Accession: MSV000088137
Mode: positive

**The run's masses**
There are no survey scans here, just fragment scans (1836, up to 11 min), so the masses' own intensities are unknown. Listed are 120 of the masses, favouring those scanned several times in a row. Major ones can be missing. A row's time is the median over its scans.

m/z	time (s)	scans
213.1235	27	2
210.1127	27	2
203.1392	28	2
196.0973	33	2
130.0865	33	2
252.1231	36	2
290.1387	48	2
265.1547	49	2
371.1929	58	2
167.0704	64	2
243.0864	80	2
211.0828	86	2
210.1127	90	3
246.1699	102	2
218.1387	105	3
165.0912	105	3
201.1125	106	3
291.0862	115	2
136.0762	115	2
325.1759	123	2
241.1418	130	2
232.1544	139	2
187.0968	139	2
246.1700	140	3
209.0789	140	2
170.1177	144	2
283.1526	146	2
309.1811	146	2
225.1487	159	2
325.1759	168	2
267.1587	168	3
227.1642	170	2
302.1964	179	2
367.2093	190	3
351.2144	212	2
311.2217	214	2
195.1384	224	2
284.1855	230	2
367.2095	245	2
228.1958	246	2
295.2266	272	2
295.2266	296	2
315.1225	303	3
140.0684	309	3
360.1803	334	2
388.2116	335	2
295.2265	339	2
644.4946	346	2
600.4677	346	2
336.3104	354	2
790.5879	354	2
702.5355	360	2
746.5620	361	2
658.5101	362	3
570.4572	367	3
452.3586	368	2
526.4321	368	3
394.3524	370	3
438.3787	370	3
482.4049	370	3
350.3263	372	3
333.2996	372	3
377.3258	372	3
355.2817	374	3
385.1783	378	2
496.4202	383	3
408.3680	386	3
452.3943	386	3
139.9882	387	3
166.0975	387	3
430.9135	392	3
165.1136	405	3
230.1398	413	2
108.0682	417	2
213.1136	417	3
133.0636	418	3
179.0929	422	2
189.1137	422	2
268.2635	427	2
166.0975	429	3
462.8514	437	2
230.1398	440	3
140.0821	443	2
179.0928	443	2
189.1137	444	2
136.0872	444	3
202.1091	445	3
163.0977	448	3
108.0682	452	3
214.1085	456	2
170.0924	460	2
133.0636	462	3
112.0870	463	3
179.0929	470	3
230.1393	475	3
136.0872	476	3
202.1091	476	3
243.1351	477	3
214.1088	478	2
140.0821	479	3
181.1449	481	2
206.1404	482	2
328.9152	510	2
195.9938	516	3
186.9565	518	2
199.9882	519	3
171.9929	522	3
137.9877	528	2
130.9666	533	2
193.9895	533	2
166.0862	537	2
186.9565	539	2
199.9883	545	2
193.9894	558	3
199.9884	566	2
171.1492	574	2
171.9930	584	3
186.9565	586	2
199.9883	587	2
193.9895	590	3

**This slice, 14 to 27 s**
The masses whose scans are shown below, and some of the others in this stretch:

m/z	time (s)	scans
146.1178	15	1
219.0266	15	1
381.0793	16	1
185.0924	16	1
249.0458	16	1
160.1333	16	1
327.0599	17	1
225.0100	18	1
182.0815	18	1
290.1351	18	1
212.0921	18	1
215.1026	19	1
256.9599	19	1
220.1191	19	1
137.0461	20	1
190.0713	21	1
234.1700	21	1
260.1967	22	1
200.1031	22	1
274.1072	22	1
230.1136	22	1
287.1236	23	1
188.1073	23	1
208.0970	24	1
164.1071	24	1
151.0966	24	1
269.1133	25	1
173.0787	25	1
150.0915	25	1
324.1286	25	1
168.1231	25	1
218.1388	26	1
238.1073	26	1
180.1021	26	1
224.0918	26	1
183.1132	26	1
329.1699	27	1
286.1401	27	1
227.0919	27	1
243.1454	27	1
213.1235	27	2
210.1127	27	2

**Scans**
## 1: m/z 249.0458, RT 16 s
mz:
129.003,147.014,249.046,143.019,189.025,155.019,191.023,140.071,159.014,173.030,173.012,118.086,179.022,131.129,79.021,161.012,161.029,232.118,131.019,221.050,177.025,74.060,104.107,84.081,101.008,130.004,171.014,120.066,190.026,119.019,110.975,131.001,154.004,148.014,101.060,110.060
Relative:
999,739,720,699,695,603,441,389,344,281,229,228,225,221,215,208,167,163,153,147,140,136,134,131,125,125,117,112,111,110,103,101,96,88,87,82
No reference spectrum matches. Formula: undetermined. Losses from the precursor: CO to 221.050, C2H4O2 to 189.025.

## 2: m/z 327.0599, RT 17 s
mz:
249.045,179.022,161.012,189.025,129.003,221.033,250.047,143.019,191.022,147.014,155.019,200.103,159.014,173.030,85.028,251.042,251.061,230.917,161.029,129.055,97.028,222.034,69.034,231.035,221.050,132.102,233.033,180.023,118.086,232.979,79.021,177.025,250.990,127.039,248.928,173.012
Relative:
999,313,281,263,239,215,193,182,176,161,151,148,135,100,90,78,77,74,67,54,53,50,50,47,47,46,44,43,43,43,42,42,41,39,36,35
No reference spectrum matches. Formula: undetermined. Small ions: 129.055 C6H9O3+, 97.028 C5H5O2+, 85.028 C4H5O2+.

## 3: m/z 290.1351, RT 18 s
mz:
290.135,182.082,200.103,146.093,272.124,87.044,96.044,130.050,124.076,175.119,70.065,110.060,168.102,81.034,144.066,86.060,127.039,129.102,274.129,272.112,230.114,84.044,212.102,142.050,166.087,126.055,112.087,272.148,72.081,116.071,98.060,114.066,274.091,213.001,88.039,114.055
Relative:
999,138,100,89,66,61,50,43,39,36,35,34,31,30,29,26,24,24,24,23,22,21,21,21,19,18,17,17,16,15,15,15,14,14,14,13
C11H20N3O6+; most likely C11H19N3O6 as [M+H]+. No structure assigned. This scan alone may not settle the call. (p = 0.75).
Peaks:
- 70.065 C4H8N+
- 72.081 C4H10N+
- 81.034 C5H5O+
- 84.044 C4H6NO+
- 86.060 C4H8NO+
- 87.044 C4H7O2+
- 88.039 C3H6NO2+
- 96.044 C5H6NO+ (C6H14N2O5 lost)
- 98.060 C5H8NO+ (C6H12N2O5 lost)
- 110.060 C6H8NO+ (C5H12N2O5 lost)
- 112.087 C5H10N3+ (C6H10O6 lost)
- 114.055 C5H8NO2+ (C6H12N2O4 lost)
- 114.066 C4H8N3O+ (C7H12O5 lost)
- 116.071 C5H10NO2+ (C6H10N2O4 lost)
- 124.076 C7H10NO+ (C4H10N2O5 lost)
- 126.055 C6H8NO2+ (C5H12N2O4 lost)
- 127.039 C6H7O3+ (C5H13N3O3 lost)
- 129.102 C6H13N2O+ (C5H7NO5 lost)
- 130.050 C5H8NO3+ (C6H12N2O3 lost)
- 142.050 C6H8NO3+ (C5H12N2O3 lost)
- 144.066 C6H10NO3+ (C5H10N2O3 lost)
- 146.093 C5H12N3O2+ (C6H8O4 lost)
- 166.087 C9H12NO2+ (C2H8N2O4 lost)
- 168.102 C9H14NO2+ (C2H6N2O4 lost)
- 182.082 C9H12NO3+ (C2H8N2O3 lost)
- 200.103 C8H14N3O3+ (C3H6O3 lost)
- 212.102 C9H14N3O3+ (C2H6O3 lost)
- 230.114 C9H16N3O4+ (C2H4O2 lost)
- 272.124 C11H18N3O5+ (H2O lost)
- 290.135 precursor

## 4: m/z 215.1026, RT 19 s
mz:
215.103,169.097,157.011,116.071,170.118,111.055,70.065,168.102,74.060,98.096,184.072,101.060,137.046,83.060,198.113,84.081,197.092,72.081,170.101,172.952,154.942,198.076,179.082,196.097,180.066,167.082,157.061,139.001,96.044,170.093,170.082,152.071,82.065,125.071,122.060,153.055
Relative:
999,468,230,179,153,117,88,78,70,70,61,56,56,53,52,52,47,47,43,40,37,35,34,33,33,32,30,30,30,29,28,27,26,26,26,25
C9H15N2O4+; most likely C9H14N2O4 as [M+H]+. No structure assigned. (p = 0.83). Likely class: Carboxylic acids and derivatives.
Peaks:
- 70.065 C4H8N+ (C5H7NO4 lost)
- 72.081 C4H10N+ (C5H5NO4 lost)
- 74.060 C3H8NO+ (C6H7NO3 lost)
- 82.065 C5H8N+ (C4H7NO4 lost)
- 83.060 C4H7N2+ (C5H8O4 lost)
- 84.081 C5H10N+ (C4H5NO4 lost)
- 96.044 C5H6NO+ (C4H9NO3 lost)
- 98.096 C6H12N+ (C3H3NO4 lost)
- 101.060 C5H9O2+ (C4H6N2O2 lost)
- 111.055 C5H7N2O+ (C4H8O3 lost)
- 116.071 C5H10NO2+ (C4H5NO2 lost)
- 122.060 C7H8NO+ (C2H7NO3 lost)
- 125.071 C6H9N2O+ (C3H6O3 lost)
- 152.071 C8H10NO2+ (CH5NO2 lost)
- 153.055 C8H9O3+ (CH6N2O lost)
- 157.061 C6H9N2O3+ (C3H6O lost)
- 167.082 C8H11N2O2+ (CH4O2 lost)
- 169.097 C8H13N2O2+ (CH2O2 lost)
- 170.082 C8H12NO3+ (CH3NO lost)
- 179.082 C9H11N2O2+ (2 H2O lost)
- 180.066 C9H10NO3+ (H2O + NH3 lost)
- 197.092 C9H13N2O3+ (H2O lost)
- 198.076 C9H12NO4+ (NH3 lost)
- 215.103 precursor

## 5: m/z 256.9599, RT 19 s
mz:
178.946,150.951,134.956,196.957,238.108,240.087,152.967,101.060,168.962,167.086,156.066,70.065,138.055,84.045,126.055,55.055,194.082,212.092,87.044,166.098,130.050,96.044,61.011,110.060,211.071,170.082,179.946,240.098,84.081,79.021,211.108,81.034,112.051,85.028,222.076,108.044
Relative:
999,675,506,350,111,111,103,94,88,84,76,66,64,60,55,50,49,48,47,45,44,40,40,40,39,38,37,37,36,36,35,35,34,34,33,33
Likely inorganic or metal-containing ion. (p = 0.80)

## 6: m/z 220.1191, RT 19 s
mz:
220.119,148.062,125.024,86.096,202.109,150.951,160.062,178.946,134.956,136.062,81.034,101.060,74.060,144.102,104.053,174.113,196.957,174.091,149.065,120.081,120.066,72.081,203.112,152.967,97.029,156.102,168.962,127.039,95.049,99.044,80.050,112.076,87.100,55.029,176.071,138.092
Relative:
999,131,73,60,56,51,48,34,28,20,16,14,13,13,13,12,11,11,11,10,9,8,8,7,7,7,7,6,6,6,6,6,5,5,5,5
[M+H]+ of C10H13N5O; probably Zeatin, CC(=CCNc1nc[nH]c2ncnc1-2)CO or a near isomer. (p = 0.75).
Chance of each structure for C10H13N5O [M+H]+:
- Zeatin, CC(=CCNc1nc[nH]c2ncnc1-2)CO (0.47)
- 1-(7H-purin-6-yl)piperidin-4-ol, OC1CCN(c2ncnc3nc[nH]c23)CC1 (0.06)
- not listed (0.47)
Peaks:
- 72.081 C4H10N+ (C6H4N4O lost)
- 74.060 C3H8NO+ (C7H6N4 lost)
- 80.050 C5H6N+ (C5H8N4O lost)
- 81.034 C5H5O+ (C5H9N5 lost)
- 95.049 C6H7O+ (C4H7N5 lost)
- 112.076 C6H10NO+ (C4H4N4 lost)
- 120.081 C8H10N+ (C2H4N4O lost)
- 136.062 C5H6N5+ (C5H8O lost)
- 148.062 C6H6N5+ (C4H8O lost)
- 160.062 C7H6N5+ (C3H8O lost)
- 202.109 C10H12N5+ (H2O lost)
- 220.119 precursor

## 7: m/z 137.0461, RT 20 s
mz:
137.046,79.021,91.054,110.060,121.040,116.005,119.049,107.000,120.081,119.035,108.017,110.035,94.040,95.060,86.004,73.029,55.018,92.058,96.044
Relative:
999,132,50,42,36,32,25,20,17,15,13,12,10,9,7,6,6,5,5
C5H5N4O+; most likely C5H4N4O as [M+H]+. No structure assigned.

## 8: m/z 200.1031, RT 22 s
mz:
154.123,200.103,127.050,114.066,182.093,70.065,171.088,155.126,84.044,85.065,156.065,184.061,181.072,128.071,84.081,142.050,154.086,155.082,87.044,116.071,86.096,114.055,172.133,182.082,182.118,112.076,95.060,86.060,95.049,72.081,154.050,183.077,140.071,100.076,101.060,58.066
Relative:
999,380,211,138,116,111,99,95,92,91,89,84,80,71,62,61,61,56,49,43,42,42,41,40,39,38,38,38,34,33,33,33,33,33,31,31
Tentative composition C8H14N3O3+.

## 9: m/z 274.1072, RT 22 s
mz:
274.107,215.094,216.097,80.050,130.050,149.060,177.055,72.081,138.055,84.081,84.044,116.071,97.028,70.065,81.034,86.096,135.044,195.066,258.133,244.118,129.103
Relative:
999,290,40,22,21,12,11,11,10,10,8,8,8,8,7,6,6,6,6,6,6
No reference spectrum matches. Ranked ion formulas (unconfirmed): C15H16NO4+, score 0.80. Top candidate: [M+H]+ of C15H15NO4. If C15H16NO4+: assigned ions: 149.060 C9H9O2+, 130.050 C5H8NO3+, 80.050 C5H6N+.

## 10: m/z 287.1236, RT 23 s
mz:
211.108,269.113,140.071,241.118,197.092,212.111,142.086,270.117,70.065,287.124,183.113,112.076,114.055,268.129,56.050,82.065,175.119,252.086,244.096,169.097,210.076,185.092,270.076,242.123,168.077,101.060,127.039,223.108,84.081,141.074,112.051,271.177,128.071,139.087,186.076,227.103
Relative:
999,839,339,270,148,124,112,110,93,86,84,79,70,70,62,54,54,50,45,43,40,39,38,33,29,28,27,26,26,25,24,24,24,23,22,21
C12H19N2O6+; most likely C12H18N2O6 as [M+H]+. No structure assigned. (p = 0.81).
Peaks:
- 56.050 C3H6N+
- 70.065 C4H8N+
- 82.065 C5H8N+
- 112.076 C6H10NO+ (C6H9NO5 lost)
- 114.055 C5H8NO2+ (C7H11NO4 lost)
- 140.071 C7H10NO2+ (C5H9NO4 lost)
- 142.086 C7H12NO2+ (C5H7NO4 lost)
- 169.097 C8H13N2O2+ (C4H6O4 lost)
- 183.113 C9H15N2O2+ (C3H4O4 lost)
- 197.092 C9H13N2O3+ (C3H6O3 lost)
- 210.076 C10H12NO4+ (C2H7NO2 lost)
- 211.108 C10H15N2O3+ (C2H4O3 lost)
- 241.118 C11H17N2O4+ (CH2O2 lost)
- 252.086 C12H14NO5+ (H2O + NH3 lost)
- 269.113 C12H17N2O5+ (H2O lost)
- 287.124 precursor

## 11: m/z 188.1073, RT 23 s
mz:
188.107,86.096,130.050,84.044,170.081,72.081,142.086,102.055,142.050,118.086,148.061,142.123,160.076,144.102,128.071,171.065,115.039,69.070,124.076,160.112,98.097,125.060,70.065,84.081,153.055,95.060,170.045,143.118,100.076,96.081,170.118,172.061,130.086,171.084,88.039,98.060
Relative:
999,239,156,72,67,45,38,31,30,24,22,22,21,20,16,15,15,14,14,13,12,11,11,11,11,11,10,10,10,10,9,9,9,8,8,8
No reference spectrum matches. Formula: undetermined. Small ions: 160.112 C11H14N+, 84.044 C4H6NO+, 69.070 C5H9+. Possible markers: 84.044 (glutamate or glutamine fragment).

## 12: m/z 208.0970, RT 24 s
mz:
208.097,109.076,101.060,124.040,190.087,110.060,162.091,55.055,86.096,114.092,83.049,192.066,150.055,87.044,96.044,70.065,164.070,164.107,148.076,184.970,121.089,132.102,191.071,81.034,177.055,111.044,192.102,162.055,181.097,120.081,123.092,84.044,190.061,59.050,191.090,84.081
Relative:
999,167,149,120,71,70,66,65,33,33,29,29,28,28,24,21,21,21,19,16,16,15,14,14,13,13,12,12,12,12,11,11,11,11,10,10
Composition C11H14NO3+; not identified further. (p = 0.98).
Peaks:
- 55.055 C4H7+ (C7H7NO3 lost)
- 59.050 C3H7O+ (C8H7NO2 lost)
- 70.065 C4H8N+ (C7H6O3 lost)
- 81.034 C5H5O+ (C6H9NO2 lost)
- 83.049 C5H7O+ (C6H7NO2 lost)
- 84.044 C4H6NO+ (C7H8O2 lost)
- 84.081 C5H10N+ (C6H4O3 lost)
- 87.044 C4H7O2+ (C7H7NO lost)
- 96.044 C5H6NO+ (C6H8O2 lost)
- 101.060 C5H9O2+ (C6H5NO lost)
- 110.060 C6H8NO+ (C5H6O2 lost)
- 111.044 C6H7O2+ (C5H7NO lost)
- 120.081 C8H10N+ (C3H4O3 lost)
- 124.040 C6H6NO2+ (C5H8O lost)
- 148.076 C9H10NO+ (C2H4O2 lost)
- 150.055 C8H8NO2+ (C3H6O lost)
- 162.055 C9H8NO2+ (C2H6O lost)
- 162.091 C10H12NO+ (CH2O2 lost)
- 164.070 C9H10NO2+ (C2H4O lost)
- 164.107 C10H14NO+ (CO2 lost)
- 177.055 C10H9O3+ (CH5N lost)
- 190.087 C11H12NO2+ (H2O lost)
- 191.071 C11H11O3+ (NH3 lost)
- 192.066 C10H10NO3+ (CH4 lost)
- 208.097 precursor

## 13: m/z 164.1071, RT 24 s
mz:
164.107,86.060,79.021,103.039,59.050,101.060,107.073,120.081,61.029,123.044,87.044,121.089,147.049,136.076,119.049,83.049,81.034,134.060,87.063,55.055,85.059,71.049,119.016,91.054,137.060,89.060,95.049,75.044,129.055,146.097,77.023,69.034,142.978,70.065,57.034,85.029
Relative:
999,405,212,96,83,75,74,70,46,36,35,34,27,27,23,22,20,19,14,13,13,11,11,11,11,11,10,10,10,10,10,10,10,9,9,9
C10H14NO+; most likely C10H13NO as [M+H]+. No structure assigned. (p = 0.79).
Peaks:
- 59.050 C3H7O+ (C7H7N lost)
- 81.034 C5H5O+ (C5H9N lost)
- 83.049 C5H7O+ (C5H7N lost)
- 86.060 C4H8NO+ (C6H6 lost)
- 107.073 C7H9N+•
- 119.049 C8H7O+ (C2H7N lost)
- 120.081 C8H10N+ (C2H4O lost)
- 134.060 C8H8NO+ (C2H6 lost)
- 136.076 C8H10NO+ (C2H4 lost)
- 164.107 precursor

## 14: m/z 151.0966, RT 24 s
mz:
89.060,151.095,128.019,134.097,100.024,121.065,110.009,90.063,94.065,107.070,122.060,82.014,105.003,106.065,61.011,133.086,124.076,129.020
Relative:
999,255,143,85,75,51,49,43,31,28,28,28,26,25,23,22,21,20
[M+H]+ of C6H14O4, probably Triethylene glycol, OCCOCCOCCO. (p = 0.77). Likely class: Organooxygen compounds.
Chance of each structure for C6H14O4 [M+H]+:
- Triethylene glycol, OCCOCCOCCO (0.77)
- not listed (0.23)
Peaks:
- 89.060 C4H9O2+ from *CCOCCO

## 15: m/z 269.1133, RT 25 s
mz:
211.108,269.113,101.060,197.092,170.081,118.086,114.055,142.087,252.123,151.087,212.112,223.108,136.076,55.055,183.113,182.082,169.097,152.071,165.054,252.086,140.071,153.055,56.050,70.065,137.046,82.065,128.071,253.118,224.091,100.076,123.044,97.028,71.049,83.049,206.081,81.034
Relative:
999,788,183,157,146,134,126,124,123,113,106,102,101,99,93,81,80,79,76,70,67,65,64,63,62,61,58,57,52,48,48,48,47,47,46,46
Elutes with scan 10, and together they fit one molecule, C12H18N2O6, as [M+H]+ there and [M+H-H2O]+ here. So this ion is probably C12H17N2O5+.
Peaks:
- 55.055 C4H7+
- 56.050 C3H6N+
- 70.065 C4H8N+ (C8H9NO5 lost)
- 71.049 C4H7O+ (C8H10N2O4 lost)
- 81.034 C5H5O+ (C7H12N2O4 lost)
- 82.065 C5H8N+ (C7H9NO5 lost)
- 83.049 C5H7O+ (C7H10N2O4 lost)
- 97.028 C5H5O2+ (C7H12N2O3 lost)
- 100.076 C5H10NO+ (C7H7NO4 lost)
- 101.060 C5H9O2+ (C7H8N2O3 lost)
- 114.055 C5H8NO2+ (C7H9NO3 lost)
- 118.086 C5H12NO2+ (C7H5NO3 lost)
- 123.044 C7H7O2+ (C5H10N2O3 lost)
- 128.071 C6H10NO2+ (C6H7NO3 lost)
- 136.076 C8H10NO+ (C4H7NO4 lost)
- 140.071 C7H10NO2+ (C5H7NO3 lost)
- 142.087 C7H12NO2+ (C5H5NO3 lost)
- 151.087 C8H11N2O+ (C4H6O4 lost)
- 152.071 C8H10NO2+ (C4H7NO3 lost)
- 153.055 C8H9O3+ (C4H8N2O2 lost)
- 165.054 C9H9O3+ (C3H8N2O2 lost)
- 169.097 C8H13N2O2+ (C4H4O3 lost)
- 170.081 C8H12NO3+ (C4H5NO2 lost)
- 182.082 C9H12NO3+ (C3H5NO2 lost)
- 183.113 C9H15N2O2+ (C3H2O3 lost)
- 197.092 C9H13N2O3+ (C3H4O2 lost)
- 206.081 C11H12NO3+ (CH5NO2 lost)
- 211.108 C10H15N2O3+ (C2H2O2 lost)
- 223.108 C11H15N2O3+ (CH2O2 lost)
- 224.091 C11H14NO4+ (CH3NO lost)
- 252.086 C12H14NO5+ (NH3 lost)
- 269.113 precursor

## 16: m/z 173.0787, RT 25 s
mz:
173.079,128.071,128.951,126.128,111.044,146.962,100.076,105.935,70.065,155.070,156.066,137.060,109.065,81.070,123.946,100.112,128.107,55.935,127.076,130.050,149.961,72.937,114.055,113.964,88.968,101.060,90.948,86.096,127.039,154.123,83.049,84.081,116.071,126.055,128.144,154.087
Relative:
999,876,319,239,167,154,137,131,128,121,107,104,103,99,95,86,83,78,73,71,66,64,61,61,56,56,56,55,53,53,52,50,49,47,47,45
Appears at about the same time as scan 14, and the two masses fit one molecule, C6H14O4, as [M+H]+ there and [M+Na]+ here. Going by this scan only: Likely inorganic or metal-containing ion. This scan alone may not settle the call. (p = 0.78)

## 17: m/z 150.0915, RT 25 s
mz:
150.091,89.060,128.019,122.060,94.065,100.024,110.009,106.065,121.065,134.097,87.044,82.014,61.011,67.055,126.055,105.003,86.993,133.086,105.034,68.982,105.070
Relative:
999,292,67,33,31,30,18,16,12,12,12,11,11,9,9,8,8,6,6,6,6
Tentative composition C9H12NO+.

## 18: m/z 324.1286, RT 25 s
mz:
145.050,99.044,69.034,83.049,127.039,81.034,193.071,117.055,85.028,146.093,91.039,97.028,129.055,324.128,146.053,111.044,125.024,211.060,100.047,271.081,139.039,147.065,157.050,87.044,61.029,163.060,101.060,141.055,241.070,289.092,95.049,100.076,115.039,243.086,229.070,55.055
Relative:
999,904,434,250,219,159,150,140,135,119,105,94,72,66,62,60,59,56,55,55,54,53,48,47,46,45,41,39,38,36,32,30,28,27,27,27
C12H22NO9+; most likely C12H18O9 as [M+NH4]+. No structure assigned. (p = 0.81).
Peaks:
- 61.029 C2H5O2+
- 69.034 C4H5O+
- 81.034 C5H5O+
- 83.049 C5H7O+
- 85.028 C4H5O2+
- 87.044 C4H7O2+
- 91.039 C3H7O3+
- 97.028 C5H5O2+
- 99.044 C5H7O2+
- 101.060 C5H9O2+
- 111.044 C6H7O2+
- 117.055 C5H9O3+
- 125.024 C6H5O3+
- 127.039 C6H7O3+ (C6H15NO6 lost)
- 129.055 C6H9O3+ (C6H13NO6 lost)
- 139.039 C7H7O3+
- 145.050 C6H9O4+ (C6H13NO5 lost)
- 147.065 C6H11O4+ (C6H11NO5 lost)
- 157.050 C7H9O4+ (C5H13NO5 lost)
- 163.060 C6H11O5+ (C6H11NO4 lost)
- 193.071 C7H13O6+ (C5H9NO3 lost)
- 211.060 C10H11O5+
- 271.081 C12H15O7+ (2 H2O + NH3 lost)
- 324.128 precursor

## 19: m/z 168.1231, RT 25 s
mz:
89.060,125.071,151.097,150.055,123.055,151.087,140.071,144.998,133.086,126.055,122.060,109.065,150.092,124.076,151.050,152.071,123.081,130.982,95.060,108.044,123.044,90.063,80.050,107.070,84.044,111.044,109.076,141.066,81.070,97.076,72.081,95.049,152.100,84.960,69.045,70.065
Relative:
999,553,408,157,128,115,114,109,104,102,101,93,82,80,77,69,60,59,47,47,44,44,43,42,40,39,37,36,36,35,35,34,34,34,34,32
Appears at about the same time as scan 14, and together they fit one molecule, C6H14O4, as [M+H]+ there and [M+NH4]+ here. Tentatively Triethylene glycol, OCCOCCOCCO (C6H14O4, [M+NH4]+). (p = 0.69).
Chance of each structure for C6H14O4 [M+NH4]+:
- Triethylene glycol, OCCOCCOCCO (0.69)
- not listed (0.31)
Peaks:
- 89.060 C4H9O2+
- 107.070 C4H11O3+ (C2H7NO lost)
- 133.086 C6H13O3+ (H2O + NH3 lost)
- 151.097 C6H15O4+ (NH3 lost)

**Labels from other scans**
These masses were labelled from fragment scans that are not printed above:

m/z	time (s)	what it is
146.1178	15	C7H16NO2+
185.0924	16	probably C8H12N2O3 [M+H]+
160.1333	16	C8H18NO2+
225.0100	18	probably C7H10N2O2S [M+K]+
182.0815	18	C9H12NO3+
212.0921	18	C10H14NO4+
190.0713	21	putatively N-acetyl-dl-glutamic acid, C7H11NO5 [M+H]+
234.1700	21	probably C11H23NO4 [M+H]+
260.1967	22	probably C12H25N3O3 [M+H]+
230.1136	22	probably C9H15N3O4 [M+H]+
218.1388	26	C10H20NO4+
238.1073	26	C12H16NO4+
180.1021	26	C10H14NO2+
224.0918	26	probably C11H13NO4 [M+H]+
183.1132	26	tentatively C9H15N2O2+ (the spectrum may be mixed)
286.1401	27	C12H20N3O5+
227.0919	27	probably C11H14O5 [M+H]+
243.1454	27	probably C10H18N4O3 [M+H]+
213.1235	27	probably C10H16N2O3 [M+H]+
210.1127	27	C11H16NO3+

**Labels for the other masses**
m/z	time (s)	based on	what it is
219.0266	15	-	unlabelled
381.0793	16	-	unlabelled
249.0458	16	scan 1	unlabelled
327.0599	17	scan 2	unlabelled
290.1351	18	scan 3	probably C11H19N3O6 [M+H]+
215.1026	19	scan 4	probably C9H14N2O4 [M+H]+
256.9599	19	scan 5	probably an inorganic or metal-containing ion
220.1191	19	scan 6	likely Zeatin or an isomer, C10H13N5O [M+H]+
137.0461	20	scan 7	probably C5H4N4O [M+H]+
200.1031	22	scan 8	tentatively C8H14N3O3+
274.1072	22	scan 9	unlabelled
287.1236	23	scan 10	probably C12H18N2O6 [M+H]+
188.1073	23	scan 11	unlabelled
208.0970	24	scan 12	C11H14NO3+
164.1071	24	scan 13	probably C10H13NO [M+H]+
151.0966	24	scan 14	likely Triethylene glycol, C6H14O4 [M+H]+, usually a lab contaminant
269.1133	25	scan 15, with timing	probably [M+H-H2O]+ of the molecule that gives 287.1236 (C12H18N2O6)
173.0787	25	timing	probably [M+Na]+ of the molecule that gives 151.0966 (likely Triethylene glycol), usually a lab contaminant
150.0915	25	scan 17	tentatively C9H12NO+
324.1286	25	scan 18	probably C12H18O9 [M+NH4]+
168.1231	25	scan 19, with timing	probably [M+NH4]+ of the molecule that gives 151.0966 (likely Triethylene glycol), usually a lab contaminant
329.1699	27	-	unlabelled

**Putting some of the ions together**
- At 23 s, 2 masses probably come from one molecule, C12H18N2O6: 287.1236 [M+H]+ and 269.1133 [M+H-H2O]+.
- At 24 s, 3 masses probably come from one molecule, likely Triethylene glycol (C6H14O4), usually a lab contaminant: 151.0966 [M+H]+, 173.0787 [M+Na]+ and 168.1231 [M+NH4]+.